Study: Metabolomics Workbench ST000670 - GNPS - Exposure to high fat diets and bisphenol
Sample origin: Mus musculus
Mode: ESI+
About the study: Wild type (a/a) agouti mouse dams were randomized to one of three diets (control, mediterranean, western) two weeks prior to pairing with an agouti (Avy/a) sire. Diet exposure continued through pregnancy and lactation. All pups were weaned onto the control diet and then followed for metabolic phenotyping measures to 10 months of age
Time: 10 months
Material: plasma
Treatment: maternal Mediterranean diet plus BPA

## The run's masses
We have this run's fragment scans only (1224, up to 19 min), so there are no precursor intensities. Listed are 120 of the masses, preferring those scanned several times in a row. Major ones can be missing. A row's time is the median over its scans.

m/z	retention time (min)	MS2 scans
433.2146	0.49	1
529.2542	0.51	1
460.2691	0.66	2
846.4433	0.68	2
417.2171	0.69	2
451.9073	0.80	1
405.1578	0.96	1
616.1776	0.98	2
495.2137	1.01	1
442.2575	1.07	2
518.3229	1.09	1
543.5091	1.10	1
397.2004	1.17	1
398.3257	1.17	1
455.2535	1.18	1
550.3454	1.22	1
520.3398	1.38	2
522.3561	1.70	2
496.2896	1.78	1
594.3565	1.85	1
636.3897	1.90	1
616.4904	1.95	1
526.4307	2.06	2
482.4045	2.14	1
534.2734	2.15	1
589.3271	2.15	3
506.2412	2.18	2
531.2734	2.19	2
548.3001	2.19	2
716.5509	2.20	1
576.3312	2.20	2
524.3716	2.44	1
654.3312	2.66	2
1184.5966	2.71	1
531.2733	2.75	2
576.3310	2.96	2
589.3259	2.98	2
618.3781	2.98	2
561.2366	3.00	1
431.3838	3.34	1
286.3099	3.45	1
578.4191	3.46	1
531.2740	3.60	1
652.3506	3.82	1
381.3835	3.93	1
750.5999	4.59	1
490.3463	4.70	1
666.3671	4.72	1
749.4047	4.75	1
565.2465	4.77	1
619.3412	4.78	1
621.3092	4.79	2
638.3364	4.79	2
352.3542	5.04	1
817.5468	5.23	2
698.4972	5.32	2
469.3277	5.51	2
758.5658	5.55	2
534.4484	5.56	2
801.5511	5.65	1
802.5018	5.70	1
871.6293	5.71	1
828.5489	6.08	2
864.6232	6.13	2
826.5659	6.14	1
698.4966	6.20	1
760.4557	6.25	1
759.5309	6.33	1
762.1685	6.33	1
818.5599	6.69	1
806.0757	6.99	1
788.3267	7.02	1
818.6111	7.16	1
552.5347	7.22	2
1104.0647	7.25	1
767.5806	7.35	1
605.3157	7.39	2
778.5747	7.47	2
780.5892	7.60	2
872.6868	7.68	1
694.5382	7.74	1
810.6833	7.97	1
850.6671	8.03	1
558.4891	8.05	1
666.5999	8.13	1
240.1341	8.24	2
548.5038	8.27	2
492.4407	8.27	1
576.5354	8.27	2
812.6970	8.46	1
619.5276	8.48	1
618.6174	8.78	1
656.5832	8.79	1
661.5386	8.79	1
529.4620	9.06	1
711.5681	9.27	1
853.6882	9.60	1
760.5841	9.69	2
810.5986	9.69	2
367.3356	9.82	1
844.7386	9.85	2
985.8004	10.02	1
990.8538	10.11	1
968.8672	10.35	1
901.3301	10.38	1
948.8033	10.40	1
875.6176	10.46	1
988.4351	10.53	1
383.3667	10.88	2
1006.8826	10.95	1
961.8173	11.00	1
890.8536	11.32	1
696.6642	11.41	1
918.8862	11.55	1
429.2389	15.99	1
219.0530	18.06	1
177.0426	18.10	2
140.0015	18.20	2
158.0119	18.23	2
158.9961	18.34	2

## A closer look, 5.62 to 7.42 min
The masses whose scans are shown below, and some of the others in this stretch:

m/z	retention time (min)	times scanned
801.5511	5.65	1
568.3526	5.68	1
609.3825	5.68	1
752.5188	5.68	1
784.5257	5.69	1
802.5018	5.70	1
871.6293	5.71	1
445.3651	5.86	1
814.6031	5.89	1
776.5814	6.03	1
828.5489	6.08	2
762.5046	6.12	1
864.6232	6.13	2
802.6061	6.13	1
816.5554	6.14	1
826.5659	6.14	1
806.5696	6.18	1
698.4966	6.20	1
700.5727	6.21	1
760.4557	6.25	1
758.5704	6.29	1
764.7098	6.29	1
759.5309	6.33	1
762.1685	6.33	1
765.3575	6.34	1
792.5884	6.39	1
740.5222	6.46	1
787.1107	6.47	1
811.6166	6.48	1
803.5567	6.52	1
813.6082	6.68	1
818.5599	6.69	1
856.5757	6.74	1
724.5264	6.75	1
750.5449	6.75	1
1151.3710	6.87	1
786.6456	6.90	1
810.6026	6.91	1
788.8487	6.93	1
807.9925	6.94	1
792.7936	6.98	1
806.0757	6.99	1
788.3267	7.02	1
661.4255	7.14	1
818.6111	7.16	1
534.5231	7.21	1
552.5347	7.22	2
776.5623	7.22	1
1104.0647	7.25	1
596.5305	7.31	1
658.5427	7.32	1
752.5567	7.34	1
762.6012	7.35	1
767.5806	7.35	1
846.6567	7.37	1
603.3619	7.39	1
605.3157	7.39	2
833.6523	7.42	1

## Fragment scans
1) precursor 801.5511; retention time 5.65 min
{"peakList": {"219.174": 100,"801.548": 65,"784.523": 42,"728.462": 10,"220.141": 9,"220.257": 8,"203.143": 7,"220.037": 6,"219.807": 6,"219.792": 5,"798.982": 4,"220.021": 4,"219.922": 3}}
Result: [M+NH4]+ of C48H69N3O6; best candidate, uncertain: Irganox 3114, CC(C)(C)c1cc(Cn2c(=O)n(Cc3cc(C(C)(C)C)c(O)c(C(C)(C)C)c3)c(=O)n(Cc3cc(C(C)(C)C)c(O)c(C(C)(C)C)c3)c2=O)cc(C(C)(C)C)c1O. Class: Benzene and substituted derivatives.
Structure candidates for C48H69N3O6 [M+NH4]+, most likely first: Irganox 3114, CC(C)(C)c1cc(Cn2c(=O)n(Cc3cc(C(C)(C)C)c(O)c(C(C)(C)C)c3)c(=O)n(Cc3cc(C(C)(C)C)c(O)c(C(C)(C)C)c3)c2=O)cc(C(C)(C)C)c1O 66%; not listed 34%
Annotated peaks: m/z 801.548 C48H73N4O6+ precursor; m/z 784.523 C48H70N3O6+; m/z 728.462 C44H62N3O6+; m/z 219.174 C15H23O+; m/z 203.143 C14H19O+

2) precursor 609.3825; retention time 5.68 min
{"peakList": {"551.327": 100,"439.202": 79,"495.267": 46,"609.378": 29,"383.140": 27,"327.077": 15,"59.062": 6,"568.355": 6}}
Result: Tentative composition C36H54N2O4P+. Another ion of the same compound would help confirm this.
Annotated peaks: m/z 609.378 C36H54N2O4P+ precursor; m/z 568.355 C34H51NO4P+; m/z 551.327 C34H48O4P+; m/z 495.267 C30H40O4P+; m/z 439.202 C26H32O4P+; m/z 383.140 C22H24O4P+

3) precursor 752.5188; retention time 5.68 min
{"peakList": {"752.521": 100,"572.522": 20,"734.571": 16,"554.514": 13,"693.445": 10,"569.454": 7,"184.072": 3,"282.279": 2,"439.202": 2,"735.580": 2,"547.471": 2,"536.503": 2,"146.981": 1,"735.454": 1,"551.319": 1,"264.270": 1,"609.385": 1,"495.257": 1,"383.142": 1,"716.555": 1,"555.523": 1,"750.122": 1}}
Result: Probably PC 32:2, C40H76NO8P, as [M+Na]+.
Annotated peaks: m/z 752.521 C40H76NNaO8P+ precursor; m/z 693.445 C37H67NaO8P+; m/z 609.385 C32H59NaO7P+; m/z 572.522 C34H70NO5+; m/z 554.514 C34H68NO4+; m/z 282.279 C18H36NO+; m/z 264.270 C18H34N+; m/z 146.981 C2H5NaO4P+

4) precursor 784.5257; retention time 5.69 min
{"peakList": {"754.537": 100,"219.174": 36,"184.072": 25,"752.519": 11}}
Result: Elutes with scan 1, and together they fit one molecule, C48H69N3O6, as [M+NH4]+ there and [M+H]+ here. So this ion is probably C48H70N3O6+.

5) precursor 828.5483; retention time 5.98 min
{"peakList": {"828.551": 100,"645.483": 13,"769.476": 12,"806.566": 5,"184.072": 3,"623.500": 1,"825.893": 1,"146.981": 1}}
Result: Likely formula C46H80NO8P ([M+Na]+, ion C46H80NNaO8P+). Class: Glycerophospholipids.
Annotated peaks: m/z 828.551 C46H80NNaO8P+ precursor; m/z 769.476 C43H71NaO8P+; m/z 146.981 C2H5NaO4P+

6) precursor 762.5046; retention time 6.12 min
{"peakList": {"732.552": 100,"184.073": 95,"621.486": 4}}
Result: Tentative composition C43H73NO8P+.

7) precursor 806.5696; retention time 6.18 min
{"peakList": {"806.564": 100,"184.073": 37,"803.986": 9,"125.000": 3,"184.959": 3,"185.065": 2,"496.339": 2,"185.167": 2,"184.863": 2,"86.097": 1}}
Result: PC 38:6, C46H80NO8P, [M+H]+; phosphatidylcholine by its class-specific fragments.
Annotated peaks: m/z 806.564 C46H81NO8P+ precursor; m/z 184.073 C5H15NO4P+; m/z 125.000 C2H6O4P+

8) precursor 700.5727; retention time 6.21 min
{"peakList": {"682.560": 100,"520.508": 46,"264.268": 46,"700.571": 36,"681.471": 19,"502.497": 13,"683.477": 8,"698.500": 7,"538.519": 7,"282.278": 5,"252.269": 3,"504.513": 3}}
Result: [M+H]+ of HexCer 18:1;O2/16:0, C40H77NO8 (rule-based lipid annotation). Double-bond positions are not determined.
Annotated peaks: m/z 700.571 C40H78NO8+ precursor; m/z 682.560 C40H76NO7+; m/z 538.519 C34H68NO3+; m/z 520.508 C34H66NO2+; m/z 502.497 C34H64NO+; m/z 282.278 C18H36NO+; m/z 264.268 C18H34N+

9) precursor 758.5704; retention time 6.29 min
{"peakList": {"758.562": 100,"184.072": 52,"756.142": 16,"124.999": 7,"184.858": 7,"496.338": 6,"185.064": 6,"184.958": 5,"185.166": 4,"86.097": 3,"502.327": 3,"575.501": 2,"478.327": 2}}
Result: Lipid: PC 34:2 (C42H80NO8P, [M+H]+).
Annotated peaks: m/z 758.562 C42H81NO8P+ precursor; m/z 575.501 C37H67O4+; m/z 502.327 C26H49NO6P+; m/z 496.338 C24H51NO7P+; m/z 184.072 C5H15NO4P+; m/z 124.999 C2H6O4P+; m/z 86.097 C5H12N+

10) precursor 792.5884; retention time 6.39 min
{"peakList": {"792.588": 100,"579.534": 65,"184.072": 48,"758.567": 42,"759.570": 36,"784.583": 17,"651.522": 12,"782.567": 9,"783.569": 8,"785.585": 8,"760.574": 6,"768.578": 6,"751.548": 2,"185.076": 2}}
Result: Level 3: PC O-38:6 | C46H82NO7P | [M+H]+.
Annotated peaks: m/z 792.588 C46H83NO7P+ precursor; m/z 579.534 C37H71O4+; m/z 184.072 C5H15NO4P+

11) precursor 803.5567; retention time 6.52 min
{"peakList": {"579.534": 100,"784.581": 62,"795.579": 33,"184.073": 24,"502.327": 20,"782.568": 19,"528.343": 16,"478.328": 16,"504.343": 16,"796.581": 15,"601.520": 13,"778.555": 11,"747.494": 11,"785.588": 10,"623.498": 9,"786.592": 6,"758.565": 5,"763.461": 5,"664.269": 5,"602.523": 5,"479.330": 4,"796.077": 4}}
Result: Tentative composition C47H80O8P+. Another ion of the same compound would help confirm this.

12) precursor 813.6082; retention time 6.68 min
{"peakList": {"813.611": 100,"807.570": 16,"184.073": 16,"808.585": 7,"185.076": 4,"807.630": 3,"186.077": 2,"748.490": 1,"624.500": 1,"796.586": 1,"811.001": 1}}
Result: Tentative composition C45H86N2O8P+. This scan alone may not settle the call.

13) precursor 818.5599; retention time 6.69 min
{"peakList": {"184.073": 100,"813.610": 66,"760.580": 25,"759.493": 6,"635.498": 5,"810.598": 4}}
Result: Tentative composition C45H82NNaO8P+. Another ion of the same compound would help confirm this.
Annotated peaks: m/z 759.493 C42H73NaO8P+

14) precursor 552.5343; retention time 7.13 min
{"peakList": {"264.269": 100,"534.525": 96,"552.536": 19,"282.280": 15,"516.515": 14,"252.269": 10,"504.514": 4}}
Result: ceramide; Cer 18:1;O2/17:0; C35H69NO3; [M+H]+.
Annotated peaks: m/z 552.536 C35H70NO3+ precursor; m/z 534.525 C35H68NO2+; m/z 516.515 C35H66NO+; m/z 504.514 C34H66NO+; m/z 282.280 C18H36NO+; m/z 264.269 C18H34N+; m/z 252.269 C17H34N+

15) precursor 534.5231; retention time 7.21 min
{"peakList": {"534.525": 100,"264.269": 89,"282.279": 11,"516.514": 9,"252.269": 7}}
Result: Elutes with scan 14, and the two masses fit one molecule, C35H69NO3, as [M+H]+ there and [M+H-H2O]+ here. That would make the ion C35H68NO2+.
Annotated peaks: m/z 534.525 C35H68NO2+ precursor; m/z 516.514 C35H66NO+; m/z 282.279 C18H36NO+; m/z 264.269 C18H34N+; m/z 252.269 C17H34N+

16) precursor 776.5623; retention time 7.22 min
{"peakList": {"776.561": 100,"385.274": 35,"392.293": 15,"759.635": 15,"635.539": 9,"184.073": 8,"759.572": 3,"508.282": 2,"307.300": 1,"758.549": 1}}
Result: Ion formula C45H79NO7P+; adduct and structure open. Class: Glycerophospholipids.
Annotated peaks: m/z 776.561 C45H79NO7P+ precursor; m/z 635.539 C43H71O3+; m/z 508.282 C27H43NO6P+; m/z 184.073 C5H15NO4P+

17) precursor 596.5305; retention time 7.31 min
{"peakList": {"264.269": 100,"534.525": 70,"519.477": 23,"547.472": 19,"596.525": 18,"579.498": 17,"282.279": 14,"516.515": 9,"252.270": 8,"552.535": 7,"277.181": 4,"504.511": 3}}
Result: Ion formula C36H70NO5+; adduct and structure open. Class: Glycerolipids. This scan alone may not settle the call.
Annotated peaks: m/z 596.525 C36H70NO5+ precursor; m/z 579.498 C36H67O5+; m/z 552.535 C35H70NO3+; m/z 547.472 C35H63O4+; m/z 534.525 C35H68NO2+; m/z 519.477 C34H63O3+; m/z 516.515 C35H66NO+; m/z 282.279 C18H36NO+; m/z 277.181 C17H25O3+; m/z 264.269 C18H34N+; m/z 252.270 C17H34N+

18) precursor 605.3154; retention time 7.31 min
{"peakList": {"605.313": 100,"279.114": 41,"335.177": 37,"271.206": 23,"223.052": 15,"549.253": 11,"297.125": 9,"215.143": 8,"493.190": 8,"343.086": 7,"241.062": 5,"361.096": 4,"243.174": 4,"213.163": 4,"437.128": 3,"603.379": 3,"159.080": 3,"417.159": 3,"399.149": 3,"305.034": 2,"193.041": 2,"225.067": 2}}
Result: Tentative: Bis (2,4-di-tert-butylphenyl) pentaerythritol diphosphite (C33H50O6P2, [M+H]+), CC(C)(C)c1ccc(OP2OCC3(CO2)COP(Oc2ccc(C(C)(C)C)cc2C(C)(C)C)OC3)c(C(C)(C)C)c1, or a close isomer.
Annotated peaks: m/z 605.313 C33H51O6P2+ precursor; m/z 271.206 C19H27O+; m/z 243.174 C17H23O+; m/z 215.143 C15H19O+; m/z 213.163 C16H21+; m/z 159.080 C11H11O+

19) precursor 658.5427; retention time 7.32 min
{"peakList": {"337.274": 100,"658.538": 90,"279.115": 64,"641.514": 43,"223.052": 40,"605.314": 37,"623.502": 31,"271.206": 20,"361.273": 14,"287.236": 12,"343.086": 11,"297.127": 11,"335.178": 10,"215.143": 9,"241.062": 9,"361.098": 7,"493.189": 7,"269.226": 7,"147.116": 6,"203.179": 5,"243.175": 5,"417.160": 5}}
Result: diacylglycerol; DG 18:2_20:4; C41H68O5; [M+NH4]+.
Annotated peaks: m/z 658.538 C41H72NO5+ precursor; m/z 641.514 C41H69O5+; m/z 623.502 C41H67O4+; m/z 361.273 C23H37O3+; m/z 337.274 C21H37O3+; m/z 287.236 C20H31O+; m/z 271.206 C19H27O+; m/z 269.226 C20H29+; m/z 243.175 C17H23O+; m/z 215.143 C15H19O+; m/z 203.179 C15H23+; m/z 147.116 C11H15+

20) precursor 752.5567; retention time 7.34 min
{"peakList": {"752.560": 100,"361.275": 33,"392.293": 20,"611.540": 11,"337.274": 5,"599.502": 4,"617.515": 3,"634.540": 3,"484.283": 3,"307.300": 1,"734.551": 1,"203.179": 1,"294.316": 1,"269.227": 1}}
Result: [M+H]+ of PE O-38:5, C43H78NO7P.
Annotated peaks: m/z 752.560 C43H79NO7P+ precursor; m/z 611.540 C41H71O3+; m/z 599.502 C39H67O4+; m/z 484.283 C25H43NO6P+; m/z 361.275 C23H37O3+; m/z 337.274 C21H37O3+; m/z 307.300 C21H39O+

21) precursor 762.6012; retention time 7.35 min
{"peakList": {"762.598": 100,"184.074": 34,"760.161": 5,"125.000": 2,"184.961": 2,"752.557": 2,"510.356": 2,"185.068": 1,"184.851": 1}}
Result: Level 3: PC 34:0 | C42H84NO8P | [M+H]+.
Annotated peaks: m/z 762.598 C42H85NO8P+ precursor; m/z 510.356 C25H53NO7P+; m/z 184.074 C5H15NO4P+; m/z 125.000 C2H6O4P+

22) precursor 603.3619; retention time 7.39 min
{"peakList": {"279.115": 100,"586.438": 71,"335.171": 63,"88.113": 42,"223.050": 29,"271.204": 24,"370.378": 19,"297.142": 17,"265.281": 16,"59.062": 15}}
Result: Low-mass fragments fit 88.113 C5H14N+, 59.062 C2H7N2+. No confident formula. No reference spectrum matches.

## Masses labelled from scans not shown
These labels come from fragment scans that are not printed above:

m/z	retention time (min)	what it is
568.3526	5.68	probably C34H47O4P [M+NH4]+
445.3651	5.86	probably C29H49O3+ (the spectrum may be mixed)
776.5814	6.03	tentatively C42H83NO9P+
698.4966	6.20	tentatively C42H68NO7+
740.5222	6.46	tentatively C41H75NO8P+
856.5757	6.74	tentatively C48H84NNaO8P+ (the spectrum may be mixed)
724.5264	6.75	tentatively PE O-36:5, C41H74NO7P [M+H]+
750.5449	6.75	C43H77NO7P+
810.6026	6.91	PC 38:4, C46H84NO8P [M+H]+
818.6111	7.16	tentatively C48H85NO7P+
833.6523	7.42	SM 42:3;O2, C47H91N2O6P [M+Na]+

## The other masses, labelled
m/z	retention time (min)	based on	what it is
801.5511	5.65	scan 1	tentatively Irganox 3114, C48H69N3O6 [M+NH4]+, usually a lab contaminant
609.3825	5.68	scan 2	tentatively C36H54N2O4P+
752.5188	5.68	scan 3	likely PC 32:2, C40H76NO8P [M+Na]+
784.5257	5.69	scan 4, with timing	probably [M+H]+ of the molecule that gives 801.5511 (tentatively Irganox 3114), usually a lab contaminant
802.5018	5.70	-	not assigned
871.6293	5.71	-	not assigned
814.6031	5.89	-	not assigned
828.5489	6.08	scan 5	probably C46H80NO8P [M+Na]+
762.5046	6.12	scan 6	tentatively C43H73NO8P+
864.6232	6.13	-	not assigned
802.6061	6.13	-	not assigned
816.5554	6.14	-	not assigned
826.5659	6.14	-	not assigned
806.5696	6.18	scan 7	PC 38:6, C46H80NO8P [M+H]+
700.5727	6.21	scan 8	HexCer 18:1;O2/16:0, C40H77NO8 [M+H]+
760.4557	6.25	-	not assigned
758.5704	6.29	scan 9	PC 34:2, C42H80NO8P [M+H]+
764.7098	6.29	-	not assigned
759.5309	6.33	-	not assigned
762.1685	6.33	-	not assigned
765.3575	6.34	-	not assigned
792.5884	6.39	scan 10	PC O-38:6, C46H82NO7P [M+H]+
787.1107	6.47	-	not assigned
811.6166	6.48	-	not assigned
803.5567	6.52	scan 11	tentatively C47H80O8P+
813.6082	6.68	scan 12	tentatively C45H86N2O8P+
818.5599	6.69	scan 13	tentatively C45H82NNaO8P+
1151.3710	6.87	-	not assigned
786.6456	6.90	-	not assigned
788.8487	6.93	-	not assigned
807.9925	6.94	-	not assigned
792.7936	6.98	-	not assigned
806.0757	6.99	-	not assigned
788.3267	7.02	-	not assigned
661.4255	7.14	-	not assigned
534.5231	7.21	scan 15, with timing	probably [M+H-H2O]+ of the molecule that gives 552.5347 (Cer 18:1;O2/17:0)
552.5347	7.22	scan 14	Cer 18:1;O2/17:0, C35H69NO3 [M+H]+
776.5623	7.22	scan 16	C45H79NO7P+
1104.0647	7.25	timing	probably [2M+H]+ of the molecule that gives 552.5347 (Cer 18:1;O2/17:0)
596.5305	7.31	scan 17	probably C36H70NO5+
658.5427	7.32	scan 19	DG 18:2_20:4, C41H68O5 [M+NH4]+
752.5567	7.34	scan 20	PE O-38:5, C43H78NO7P [M+H]+
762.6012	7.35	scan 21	PC 34:0, C42H84NO8P [M+H]+
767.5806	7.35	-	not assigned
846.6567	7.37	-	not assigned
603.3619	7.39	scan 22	not assigned
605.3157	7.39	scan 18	tentatively Bis (2,4-di-tert-butylphenyl) pentaerythritol diphosphite or an isomer, C33H50O6P2 [M+H]+, usually a lab contaminant

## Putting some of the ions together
- At 5.65 min, 2 masses probably come from one molecule, tentatively Irganox 3114 (C48H69N3O6), usually a lab contaminant: 801.5511 [M+NH4]+ and 784.5257 [M+H]+.
- At 7.22 min, 3 masses probably come from one molecule, Cer 18:1;O2/17:0 (C35H69NO3): 552.5347 [M+H]+, 534.5231 [M+H-H2O]+ and 1104.0647 [2M+H]+.